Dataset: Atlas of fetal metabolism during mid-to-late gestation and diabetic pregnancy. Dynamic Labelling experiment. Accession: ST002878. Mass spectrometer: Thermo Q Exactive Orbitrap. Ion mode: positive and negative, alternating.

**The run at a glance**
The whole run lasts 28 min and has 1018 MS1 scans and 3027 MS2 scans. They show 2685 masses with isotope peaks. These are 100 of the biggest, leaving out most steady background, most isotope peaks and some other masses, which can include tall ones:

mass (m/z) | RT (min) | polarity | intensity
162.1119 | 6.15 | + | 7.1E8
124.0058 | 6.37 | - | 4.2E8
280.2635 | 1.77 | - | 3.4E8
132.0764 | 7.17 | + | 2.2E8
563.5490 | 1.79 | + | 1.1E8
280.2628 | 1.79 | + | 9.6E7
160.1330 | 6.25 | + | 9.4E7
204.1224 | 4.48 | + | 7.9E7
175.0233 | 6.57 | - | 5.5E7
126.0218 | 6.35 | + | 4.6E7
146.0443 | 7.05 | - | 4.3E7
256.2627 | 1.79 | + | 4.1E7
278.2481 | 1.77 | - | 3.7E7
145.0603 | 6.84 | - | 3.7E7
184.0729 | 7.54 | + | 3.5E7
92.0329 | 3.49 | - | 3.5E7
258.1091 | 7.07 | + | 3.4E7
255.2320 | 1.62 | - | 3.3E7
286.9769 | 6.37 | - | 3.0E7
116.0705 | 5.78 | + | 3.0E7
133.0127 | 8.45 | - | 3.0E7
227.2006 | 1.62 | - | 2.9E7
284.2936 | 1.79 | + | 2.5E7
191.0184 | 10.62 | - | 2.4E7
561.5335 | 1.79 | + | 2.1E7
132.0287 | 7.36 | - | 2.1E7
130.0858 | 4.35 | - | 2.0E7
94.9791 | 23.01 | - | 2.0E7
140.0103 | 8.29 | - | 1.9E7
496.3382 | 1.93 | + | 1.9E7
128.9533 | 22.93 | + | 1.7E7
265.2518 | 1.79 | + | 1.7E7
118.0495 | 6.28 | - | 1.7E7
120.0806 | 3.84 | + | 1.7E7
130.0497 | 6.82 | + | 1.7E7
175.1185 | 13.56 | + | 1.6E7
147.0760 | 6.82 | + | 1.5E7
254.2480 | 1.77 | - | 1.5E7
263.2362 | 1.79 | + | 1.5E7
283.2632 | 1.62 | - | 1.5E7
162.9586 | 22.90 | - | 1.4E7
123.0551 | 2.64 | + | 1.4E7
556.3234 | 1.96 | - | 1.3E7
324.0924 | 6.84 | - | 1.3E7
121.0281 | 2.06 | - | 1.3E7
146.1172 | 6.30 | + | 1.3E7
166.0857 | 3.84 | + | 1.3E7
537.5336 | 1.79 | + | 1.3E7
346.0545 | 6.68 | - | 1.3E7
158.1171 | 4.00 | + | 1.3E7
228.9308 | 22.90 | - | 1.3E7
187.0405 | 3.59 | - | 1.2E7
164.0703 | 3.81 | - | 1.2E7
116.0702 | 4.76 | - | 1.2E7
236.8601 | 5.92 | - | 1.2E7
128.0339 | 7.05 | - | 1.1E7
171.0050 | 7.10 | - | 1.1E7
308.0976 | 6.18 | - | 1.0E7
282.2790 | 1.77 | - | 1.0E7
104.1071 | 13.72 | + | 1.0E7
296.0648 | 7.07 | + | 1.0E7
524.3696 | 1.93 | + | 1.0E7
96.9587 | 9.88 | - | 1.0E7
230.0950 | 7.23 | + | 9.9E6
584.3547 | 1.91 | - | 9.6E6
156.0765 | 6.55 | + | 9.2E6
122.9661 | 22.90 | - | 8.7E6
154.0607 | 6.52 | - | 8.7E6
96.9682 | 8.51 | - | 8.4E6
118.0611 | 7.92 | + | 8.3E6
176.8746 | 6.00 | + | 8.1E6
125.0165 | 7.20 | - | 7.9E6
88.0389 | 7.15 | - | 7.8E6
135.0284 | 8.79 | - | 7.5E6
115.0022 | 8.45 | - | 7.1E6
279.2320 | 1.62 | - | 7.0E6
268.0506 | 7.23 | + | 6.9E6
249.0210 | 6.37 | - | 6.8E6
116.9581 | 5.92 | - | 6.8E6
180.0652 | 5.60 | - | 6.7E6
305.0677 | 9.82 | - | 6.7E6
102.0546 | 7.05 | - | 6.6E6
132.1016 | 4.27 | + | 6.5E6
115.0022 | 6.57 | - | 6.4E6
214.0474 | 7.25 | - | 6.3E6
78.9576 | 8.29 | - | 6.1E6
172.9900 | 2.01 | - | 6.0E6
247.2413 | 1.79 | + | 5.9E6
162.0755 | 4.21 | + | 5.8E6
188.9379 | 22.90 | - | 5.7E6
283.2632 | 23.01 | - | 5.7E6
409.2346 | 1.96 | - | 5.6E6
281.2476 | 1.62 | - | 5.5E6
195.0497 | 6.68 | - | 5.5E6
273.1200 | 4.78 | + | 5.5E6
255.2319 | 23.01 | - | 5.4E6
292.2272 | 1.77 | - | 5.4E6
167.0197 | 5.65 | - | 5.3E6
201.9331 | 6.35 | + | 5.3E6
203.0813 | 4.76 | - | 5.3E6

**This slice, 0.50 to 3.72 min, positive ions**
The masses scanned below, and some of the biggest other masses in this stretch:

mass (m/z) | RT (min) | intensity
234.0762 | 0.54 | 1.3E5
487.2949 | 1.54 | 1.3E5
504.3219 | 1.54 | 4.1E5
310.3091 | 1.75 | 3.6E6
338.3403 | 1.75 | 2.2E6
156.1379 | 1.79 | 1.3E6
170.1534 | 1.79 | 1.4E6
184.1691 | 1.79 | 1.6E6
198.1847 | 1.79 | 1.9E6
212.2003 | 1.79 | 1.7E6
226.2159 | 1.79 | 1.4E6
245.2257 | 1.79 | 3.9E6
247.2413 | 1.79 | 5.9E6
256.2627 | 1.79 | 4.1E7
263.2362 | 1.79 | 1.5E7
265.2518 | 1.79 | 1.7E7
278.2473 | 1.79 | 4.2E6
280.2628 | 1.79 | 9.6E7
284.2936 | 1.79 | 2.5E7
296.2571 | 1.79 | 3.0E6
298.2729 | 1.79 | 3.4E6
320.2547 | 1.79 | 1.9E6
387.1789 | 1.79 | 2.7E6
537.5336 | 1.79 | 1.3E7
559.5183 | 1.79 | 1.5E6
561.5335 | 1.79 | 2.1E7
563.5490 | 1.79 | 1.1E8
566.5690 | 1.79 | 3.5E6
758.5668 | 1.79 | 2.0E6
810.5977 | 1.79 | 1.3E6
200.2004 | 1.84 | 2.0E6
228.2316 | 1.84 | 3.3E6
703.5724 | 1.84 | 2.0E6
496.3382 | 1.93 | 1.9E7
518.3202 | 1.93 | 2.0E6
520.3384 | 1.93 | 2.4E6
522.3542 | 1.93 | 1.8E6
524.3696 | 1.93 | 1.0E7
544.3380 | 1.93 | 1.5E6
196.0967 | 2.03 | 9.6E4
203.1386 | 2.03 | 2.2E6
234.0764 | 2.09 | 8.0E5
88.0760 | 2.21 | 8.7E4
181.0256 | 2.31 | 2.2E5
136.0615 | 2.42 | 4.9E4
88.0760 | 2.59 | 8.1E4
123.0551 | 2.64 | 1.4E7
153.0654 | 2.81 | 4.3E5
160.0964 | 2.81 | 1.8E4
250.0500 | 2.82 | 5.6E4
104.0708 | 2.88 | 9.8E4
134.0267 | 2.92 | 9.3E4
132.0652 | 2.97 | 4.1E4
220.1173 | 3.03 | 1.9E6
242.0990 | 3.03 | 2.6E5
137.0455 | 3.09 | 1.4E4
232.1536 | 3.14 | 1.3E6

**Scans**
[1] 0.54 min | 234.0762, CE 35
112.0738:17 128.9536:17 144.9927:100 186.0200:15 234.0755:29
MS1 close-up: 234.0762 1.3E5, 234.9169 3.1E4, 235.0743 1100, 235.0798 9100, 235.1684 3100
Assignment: Ion formula probably C7H17NNaO4S+. Likely class: Organic sulfonic acids and derivatives.
Possible structures for C7H17NO4S [M+Na]+ (probability):
  C[N+](C)(CCO)CCCS(=O)(=O)[O-] (30%)
  other (70%)
Fragment ions:
  m/z 234.0755 precursor
  m/z 144.9927 C3H6NaO3S+
  m/z 112.0738 C4H11NNaO+

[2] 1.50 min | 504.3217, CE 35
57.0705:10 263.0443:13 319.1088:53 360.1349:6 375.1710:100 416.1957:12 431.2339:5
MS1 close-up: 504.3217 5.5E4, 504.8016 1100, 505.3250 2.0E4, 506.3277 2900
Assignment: [M+NH4]+ of C29H43O4P; best candidate, uncertain: CC(C)(C)c1cc2c(c(C(C)(C)C)c1)OP(=O)(O)Oc1c(cc(C(C)(C)C)cc1C(C)(C)C)C2.
Possible structures for C29H43O4P [M+NH4]+ (probability):
  CC(C)(C)c1cc2c(c(C(C)(C)C)c1)OP(=O)(O)Oc1c(cc(C(C)(C)C)cc1C(C)(C)C)C2 (59%)
  other (41%)
Fragment ions:
  m/z 431.2339 C25H36O4P+
  m/z 375.1710 C21H28O4P+
  m/z 319.1088 C17H20O4P+
  m/z 57.0705 C4H9+

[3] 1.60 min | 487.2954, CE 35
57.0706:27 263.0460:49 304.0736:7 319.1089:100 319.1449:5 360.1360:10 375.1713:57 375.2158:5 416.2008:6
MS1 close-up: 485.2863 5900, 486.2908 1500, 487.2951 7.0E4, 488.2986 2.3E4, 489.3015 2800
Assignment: Elutes with scan 2, and the two masses fit one molecule, C29H43O4P, as [M+NH4]+ there and [M+H]+ here. [M+H]+ of C29H43O4P; best candidate, uncertain: CC(C)(C)c1cc2c(c(C(C)(C)C)c1)OP(=O)(O)Oc1c(cc(C(C)(C)C)cc1C(C)(C)C)C2.
Possible structures for C29H43O4P [M+H]+ (probability):
  CC(C)(C)c1cc2c(c(C(C)(C)C)c1)OP(=O)(O)Oc1c(cc(C(C)(C)C)cc1C(C)(C)C)C2 (51%)
  CC(C)(C)c1ccc2c(C(C)(C)C)c1Cc1c(C(C)(C)C)ccc(c1C(C)(C)C)OP(=O)(O)O2 (4%)
  COP1(=O)Oc2c(cc(C(C)(C)C)cc2C(C)(C)C)-c2cc(C(C)(C)C)cc(C(C)(C)C)c2O1 (4%)
  CC(C)(C)c1cc2c(c(C(C)(C)C)c1)Cc1c(cc(C(C)(C)C)cc1C(C)(C)C)OP(=O)(O)O2 (4%)
  other (37%)
Fragment ions:
  m/z 375.1713 C21H28O4P+
  m/z 319.1449 C18H24O3P+
  m/z 319.1089 C17H20O4P+
  m/z 263.0460 C13H12O4P+
  m/z 57.0706 C4H9+

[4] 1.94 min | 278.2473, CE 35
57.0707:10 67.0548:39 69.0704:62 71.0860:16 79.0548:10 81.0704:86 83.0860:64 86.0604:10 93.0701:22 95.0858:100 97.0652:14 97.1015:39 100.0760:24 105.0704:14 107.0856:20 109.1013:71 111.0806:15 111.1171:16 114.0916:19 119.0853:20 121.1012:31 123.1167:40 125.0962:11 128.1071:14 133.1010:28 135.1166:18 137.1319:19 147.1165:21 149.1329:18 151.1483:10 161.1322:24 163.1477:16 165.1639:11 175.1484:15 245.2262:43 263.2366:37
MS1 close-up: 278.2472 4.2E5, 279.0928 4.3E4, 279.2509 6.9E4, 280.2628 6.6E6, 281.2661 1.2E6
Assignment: Ion formula probably C18H32NO+.
Fragment ions:
  m/z 175.1484 C13H19+
  m/z 165.1639 C12H21+
  m/z 163.1477 C12H19+
  m/z 161.1322 C12H17+
  m/z 151.1483 C11H19+
  m/z 149.1329 C11H17+
  m/z 147.1165 C11H15+
  m/z 137.1319 C10H17+
  m/z 135.1166 C10H15+
  m/z 133.1010 C10H13+
  m/z 128.1071 C7H14NO+
  m/z 125.0962 C8H13O+
  m/z 123.1167 C9H15+
  m/z 121.1012 C9H13+
  m/z 119.0853 C9H11+
  m/z 114.0916 C6H12NO+
  m/z 111.1171 C8H15+
  m/z 111.0806 C7H11O+
  m/z 109.1013 C8H13+
  m/z 107.0856 C8H11+
  m/z 105.0704 C8H9+
  m/z 100.0760 C5H10NO+
  m/z 97.1015 C7H13+
  m/z 97.0652 C6H9O+
  m/z 95.0858 C7H11+
  m/z 93.0701 C7H9+
  m/z 86.0604 C4H8NO+
  m/z 83.0860 C6H11+
  m/z 81.0704 C6H9+
  m/z 79.0548 C6H7+
  m/z 71.0860 C5H11+
  m/z 69.0704 C5H9+
  m/z 67.0548 C5H7+
  m/z 57.0707 C4H9+

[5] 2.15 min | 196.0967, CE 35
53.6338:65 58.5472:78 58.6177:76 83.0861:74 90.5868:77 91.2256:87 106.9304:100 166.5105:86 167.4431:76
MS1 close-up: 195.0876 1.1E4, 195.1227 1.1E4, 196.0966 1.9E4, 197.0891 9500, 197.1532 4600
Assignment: Ion formula probably C10H14NO3+. A better scan would help confirm this. Some main peaks are unassigned, so the spectrum may be mixed.

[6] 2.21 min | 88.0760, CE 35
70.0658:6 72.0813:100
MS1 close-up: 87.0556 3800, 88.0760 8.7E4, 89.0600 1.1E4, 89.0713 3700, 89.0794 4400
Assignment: The ion is C4H10NO+.

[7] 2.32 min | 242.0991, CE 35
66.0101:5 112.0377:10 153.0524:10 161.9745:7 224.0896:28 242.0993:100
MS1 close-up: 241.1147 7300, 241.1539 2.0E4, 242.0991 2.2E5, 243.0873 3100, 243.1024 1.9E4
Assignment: [M+Na]+ of C9H17NO5; best candidate, uncertain: pantothenic acid, CC(C)(CO)C(O)C(=O)NCCC(=O)O.
Possible structures for C9H17NO5 [M+Na]+ (probability):
  pantothenic acid, CC(C)(CO)C(O)C(=O)NCCC(=O)O (68%)
  other (32%)
Fragment ions:
  m/z 242.0993 precursor
  m/z 224.0896 C9H15NNaO4+
  m/z 153.0524 C6H10NaO3+
  m/z 112.0377 C3H7NNaO2+
  m/z 66.0101 C4H2O+•

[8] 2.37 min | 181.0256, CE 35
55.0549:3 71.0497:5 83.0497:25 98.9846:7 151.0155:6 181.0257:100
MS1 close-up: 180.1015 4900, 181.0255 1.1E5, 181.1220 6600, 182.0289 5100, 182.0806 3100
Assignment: C5H10O5P+; most likely C5H9O5P as [M+H]+. No structure assigned.
Possible structures for C5H9O5P [M+H]+ (probability):
  O=P12OCC(CO)(CO1)CO2 (31%)
  O=P1(O)OCC2(COC2)CO1 (in silico) (6%)
  other (63%)
Fragment ions:
  m/z 181.0257 precursor
  m/z 151.0155 C4H8O4P+
  m/z 98.9846 H4O4P+
  m/z 83.0497 C5H7O+
  m/z 71.0497 C4H7O+
  m/z 55.0549 C4H7+

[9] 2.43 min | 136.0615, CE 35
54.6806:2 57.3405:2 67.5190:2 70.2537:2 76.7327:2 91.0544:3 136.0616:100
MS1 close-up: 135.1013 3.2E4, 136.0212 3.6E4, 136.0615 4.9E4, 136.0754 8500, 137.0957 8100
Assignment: The ion is C5H6N5+. A better scan would help confirm this.

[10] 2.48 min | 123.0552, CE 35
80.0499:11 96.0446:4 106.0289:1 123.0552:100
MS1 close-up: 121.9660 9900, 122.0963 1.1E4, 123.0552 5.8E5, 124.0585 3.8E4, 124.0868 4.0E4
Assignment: [M+H]+ of C6H6N2O; probably Nicotinamide, NC(=O)c1cccnc1 or a near isomer. Likely class: Pyridines and derivatives.
Possible structures for C6H6N2O [M+H]+ (probability):
  Nicotinamide, NC(=O)c1cccnc1 (46%)
  other (54%)
Fragment ions:
  m/z 123.0552 precursor
  m/z 106.0289 C6H4NO+
  m/z 96.0446 C5H6NO+
  m/z 80.0499 C5H6N+

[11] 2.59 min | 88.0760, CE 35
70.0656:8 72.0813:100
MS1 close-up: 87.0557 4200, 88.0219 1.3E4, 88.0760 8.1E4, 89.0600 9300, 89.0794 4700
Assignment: The ion is C4H10NO+. A better scan would help confirm this.

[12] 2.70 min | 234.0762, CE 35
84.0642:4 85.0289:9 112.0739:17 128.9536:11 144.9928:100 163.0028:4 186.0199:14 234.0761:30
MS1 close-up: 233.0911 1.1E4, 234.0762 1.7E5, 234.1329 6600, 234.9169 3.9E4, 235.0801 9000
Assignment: [M+Na]+ of C7H17NO4S; best candidate, uncertain: C[N+](C)(CCO)CCCS(=O)(=O)[O-]. Likely class: Organic sulfonic acids and derivatives.
Possible structures for C7H17NO4S [M+Na]+ (probability):
  C[N+](C)(CCO)CCCS(=O)(=O)[O-] (52%)
  other (48%)
Fragment ions:
  m/z 234.0761 precursor
  m/z 163.0028 C3H8NaO4S+
  m/z 144.9928 C3H6NaO3S+
  m/z 112.0739 C4H11NNaO+
  m/z 85.0289 C4H5O2+

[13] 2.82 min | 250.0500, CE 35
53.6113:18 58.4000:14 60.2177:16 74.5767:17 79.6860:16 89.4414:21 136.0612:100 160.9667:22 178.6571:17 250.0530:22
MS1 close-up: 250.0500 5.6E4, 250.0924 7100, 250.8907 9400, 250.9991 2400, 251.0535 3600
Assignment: Ion formula probably C7H17KNO4S+. This ion alone may not settle the call.
Fragment ions:
  m/z 250.0530 precursor
  m/z 160.9667 C3H6KO3S+
  m/z 136.0612 C4H10NO4+

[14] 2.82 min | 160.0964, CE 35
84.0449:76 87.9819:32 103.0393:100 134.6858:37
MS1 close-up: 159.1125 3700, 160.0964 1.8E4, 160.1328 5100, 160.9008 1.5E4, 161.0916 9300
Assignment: The ion is C7H14NO3+.
Fragment ions:
  m/z 103.0393 C4H7O3+
  m/z 84.0449 C4H6NO+

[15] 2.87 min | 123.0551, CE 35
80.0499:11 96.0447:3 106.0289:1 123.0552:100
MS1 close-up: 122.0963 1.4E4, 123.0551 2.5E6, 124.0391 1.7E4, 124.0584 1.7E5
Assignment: [M+H]+ of C6H6N2O, probably Nicotinamide, NC(=O)c1cccnc1. Likely class: Pyridines and derivatives.
Possible structures for C6H6N2O [M+H]+ (probability):
  Nicotinamide, NC(=O)c1cccnc1 (88%)
  other (12%)
Fragment ions:
  m/z 123.0552 precursor
  m/z 106.0289 C6H4NO+
  m/z 96.0447 C5H6NO+
  m/z 80.0499 C5H6N+

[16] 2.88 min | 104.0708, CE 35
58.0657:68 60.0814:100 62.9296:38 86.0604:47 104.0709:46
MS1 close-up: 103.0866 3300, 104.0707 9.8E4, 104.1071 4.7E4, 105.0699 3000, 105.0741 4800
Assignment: The ion is C4H10NO2+.
Possible structures (probability):
  gamma-Butyrolactone, O=C1CCCO1 as [M+NH4]+ (27%)
  1-[hydroxy(methyl)amino]propan-2-one, CC(=O)CN(C)O as [M+H]+ (4%)
  other (69%)
Fragment ions:
  m/z 104.0709 precursor
  m/z 86.0604 C4H8NO+
  m/z 60.0814 C3H10N+
  m/z 58.0657 C3H8N+

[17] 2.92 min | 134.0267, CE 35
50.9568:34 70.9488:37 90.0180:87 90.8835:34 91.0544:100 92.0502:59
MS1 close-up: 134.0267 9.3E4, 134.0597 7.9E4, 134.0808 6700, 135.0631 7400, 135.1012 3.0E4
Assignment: Ion formula probably C4H8NO2S+. A better scan would help confirm this. Some main peaks are unassigned, so the spectrum may be mixed.

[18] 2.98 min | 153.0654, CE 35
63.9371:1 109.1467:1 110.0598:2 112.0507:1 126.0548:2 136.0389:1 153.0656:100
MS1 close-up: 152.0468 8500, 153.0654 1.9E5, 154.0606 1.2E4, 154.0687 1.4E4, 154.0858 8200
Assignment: C7H9N2O2+; most likely C7H8N2O2 as [M+H]+. No structure assigned.
Possible structures (probability):
  N1-Methyl-2-pyridone-5-carboxamide, Cn1cc(C(N)=O)ccc1=O as [M+H]+ (46%)
  5-hydroxy-1-methylpyridin-1-ium-3-carboxamide, C[n+]1cc(O)cc(C(N)=O)c1 as [M]+ (5%)
  other (49%)
Fragment ions:
  m/z 153.0656 precursor
  m/z 136.0389 C7H6NO2+
  m/z 126.0548 C6H8NO2+
  m/z 110.0598 C6H8NO+

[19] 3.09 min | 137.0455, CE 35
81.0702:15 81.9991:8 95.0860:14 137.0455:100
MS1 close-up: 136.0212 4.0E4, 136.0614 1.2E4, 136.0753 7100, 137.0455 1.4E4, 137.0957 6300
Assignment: Ion formula probably C5H5N4O+. The spectrum may be mixed.

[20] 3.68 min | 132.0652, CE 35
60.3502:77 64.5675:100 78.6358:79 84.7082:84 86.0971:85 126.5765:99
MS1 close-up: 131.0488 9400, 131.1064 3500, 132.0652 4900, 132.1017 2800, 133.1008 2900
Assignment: The ion is C5H10NO3+. A better scan would help confirm this. Some main peaks are unassigned, so the spectrum may be mixed.

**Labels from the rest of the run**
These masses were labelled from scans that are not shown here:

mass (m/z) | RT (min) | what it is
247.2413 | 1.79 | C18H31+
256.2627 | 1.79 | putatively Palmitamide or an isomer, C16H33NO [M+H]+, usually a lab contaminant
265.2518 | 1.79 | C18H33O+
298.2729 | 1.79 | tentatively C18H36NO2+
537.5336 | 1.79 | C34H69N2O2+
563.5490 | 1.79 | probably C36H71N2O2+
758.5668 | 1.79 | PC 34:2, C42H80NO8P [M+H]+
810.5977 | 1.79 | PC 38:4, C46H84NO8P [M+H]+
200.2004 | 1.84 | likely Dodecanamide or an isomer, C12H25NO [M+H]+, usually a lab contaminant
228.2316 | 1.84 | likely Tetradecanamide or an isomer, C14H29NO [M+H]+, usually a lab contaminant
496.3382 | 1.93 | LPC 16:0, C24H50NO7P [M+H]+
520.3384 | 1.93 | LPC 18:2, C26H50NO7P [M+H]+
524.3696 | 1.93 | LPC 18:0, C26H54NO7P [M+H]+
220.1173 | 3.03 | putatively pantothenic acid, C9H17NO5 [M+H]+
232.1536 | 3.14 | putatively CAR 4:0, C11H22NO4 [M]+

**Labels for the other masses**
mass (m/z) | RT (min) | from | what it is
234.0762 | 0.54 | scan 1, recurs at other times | tentatively C7H17NNaO4S+ (perhaps background, or a peak's tail)
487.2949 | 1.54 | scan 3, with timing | probably [M+H]+ of the molecule that gives 504.3219 (C29H43O4P), usually a lab contaminant
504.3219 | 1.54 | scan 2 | tentatively CC(C)(C)c1cc2c(c(C(C)(C)C)c1)OP(=O)(O)Oc1c(cc(C(C)(C)C)cc1C(C)(C)C)C2, C29H43O4P [M+NH4]+, usually a lab contaminant
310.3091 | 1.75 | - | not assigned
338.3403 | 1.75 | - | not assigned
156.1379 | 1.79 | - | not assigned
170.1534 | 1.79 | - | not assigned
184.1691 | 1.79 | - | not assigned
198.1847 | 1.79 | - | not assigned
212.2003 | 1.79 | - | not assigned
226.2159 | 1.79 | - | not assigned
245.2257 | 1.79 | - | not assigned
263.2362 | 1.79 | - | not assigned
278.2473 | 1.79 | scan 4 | tentatively C18H32NO+
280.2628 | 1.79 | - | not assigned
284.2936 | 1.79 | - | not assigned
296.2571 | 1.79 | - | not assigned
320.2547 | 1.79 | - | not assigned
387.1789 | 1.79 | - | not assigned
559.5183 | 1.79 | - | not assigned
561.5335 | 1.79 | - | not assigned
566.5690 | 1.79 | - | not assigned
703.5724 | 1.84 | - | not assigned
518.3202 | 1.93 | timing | probably [M+Na]+ of the molecule that gives 496.3382 (LPC 16:0)
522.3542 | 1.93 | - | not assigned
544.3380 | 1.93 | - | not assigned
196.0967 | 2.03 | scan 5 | tentatively C10H14NO3+ (the spectrum may be mixed)
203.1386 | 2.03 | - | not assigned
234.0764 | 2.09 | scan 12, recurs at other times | tentatively C[N+](C)(CCO)CCCS(=O)(=O)[O-], C7H17NO4S [M+Na]+, usually a lab contaminant (perhaps background, or a peak's tail)
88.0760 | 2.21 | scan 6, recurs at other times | probably C4H10NO+ (perhaps background, or a peak's tail)
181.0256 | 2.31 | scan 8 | probably C5H9O5P [M+H]+
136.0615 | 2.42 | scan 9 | probably C5H6N5+
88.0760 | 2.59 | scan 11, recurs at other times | probably C4H10NO+ (perhaps background, or a peak's tail)
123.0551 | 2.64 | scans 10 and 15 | likely Nicotinamide or an isomer, C6H6N2O [M+H]+
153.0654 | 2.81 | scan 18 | probably C7H8N2O2 [M+H]+
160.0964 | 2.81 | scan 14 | C7H14NO3+
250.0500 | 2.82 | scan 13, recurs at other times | tentatively C7H17KNO4S+ (perhaps background, or a peak's tail)
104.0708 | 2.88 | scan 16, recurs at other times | C4H10NO2+ (perhaps background, or a peak's tail)
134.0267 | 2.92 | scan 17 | tentatively C4H8NO2S+ (the spectrum may be mixed)
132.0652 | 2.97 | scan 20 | probably C5H10NO3+ (the spectrum may be mixed)
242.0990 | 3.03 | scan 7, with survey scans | probably an isotope peak of 240.1010, and not the ion that its scan alone suggests
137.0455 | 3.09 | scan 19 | tentatively C5H5N4O+ (the spectrum may be mixed)

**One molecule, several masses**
- At 1.54 min, 2 masses probably come from one molecule, tentatively CC(C)(C)c1cc2c(c(C(C)(C)C)c1)OP(=O)(O)Oc1c(cc(C(C)(C)C)cc1C(C)(C)C)C2 (C29H43O4P), usually a lab contaminant: 504.3219 [M+NH4]+ and 487.2949 [M+H]+.
- At 1.93 min, 2 masses probably come from one molecule, LPC 16:0 (C24H50NO7P): 496.3382 [M+H]+ and 518.3202 [M+Na]+.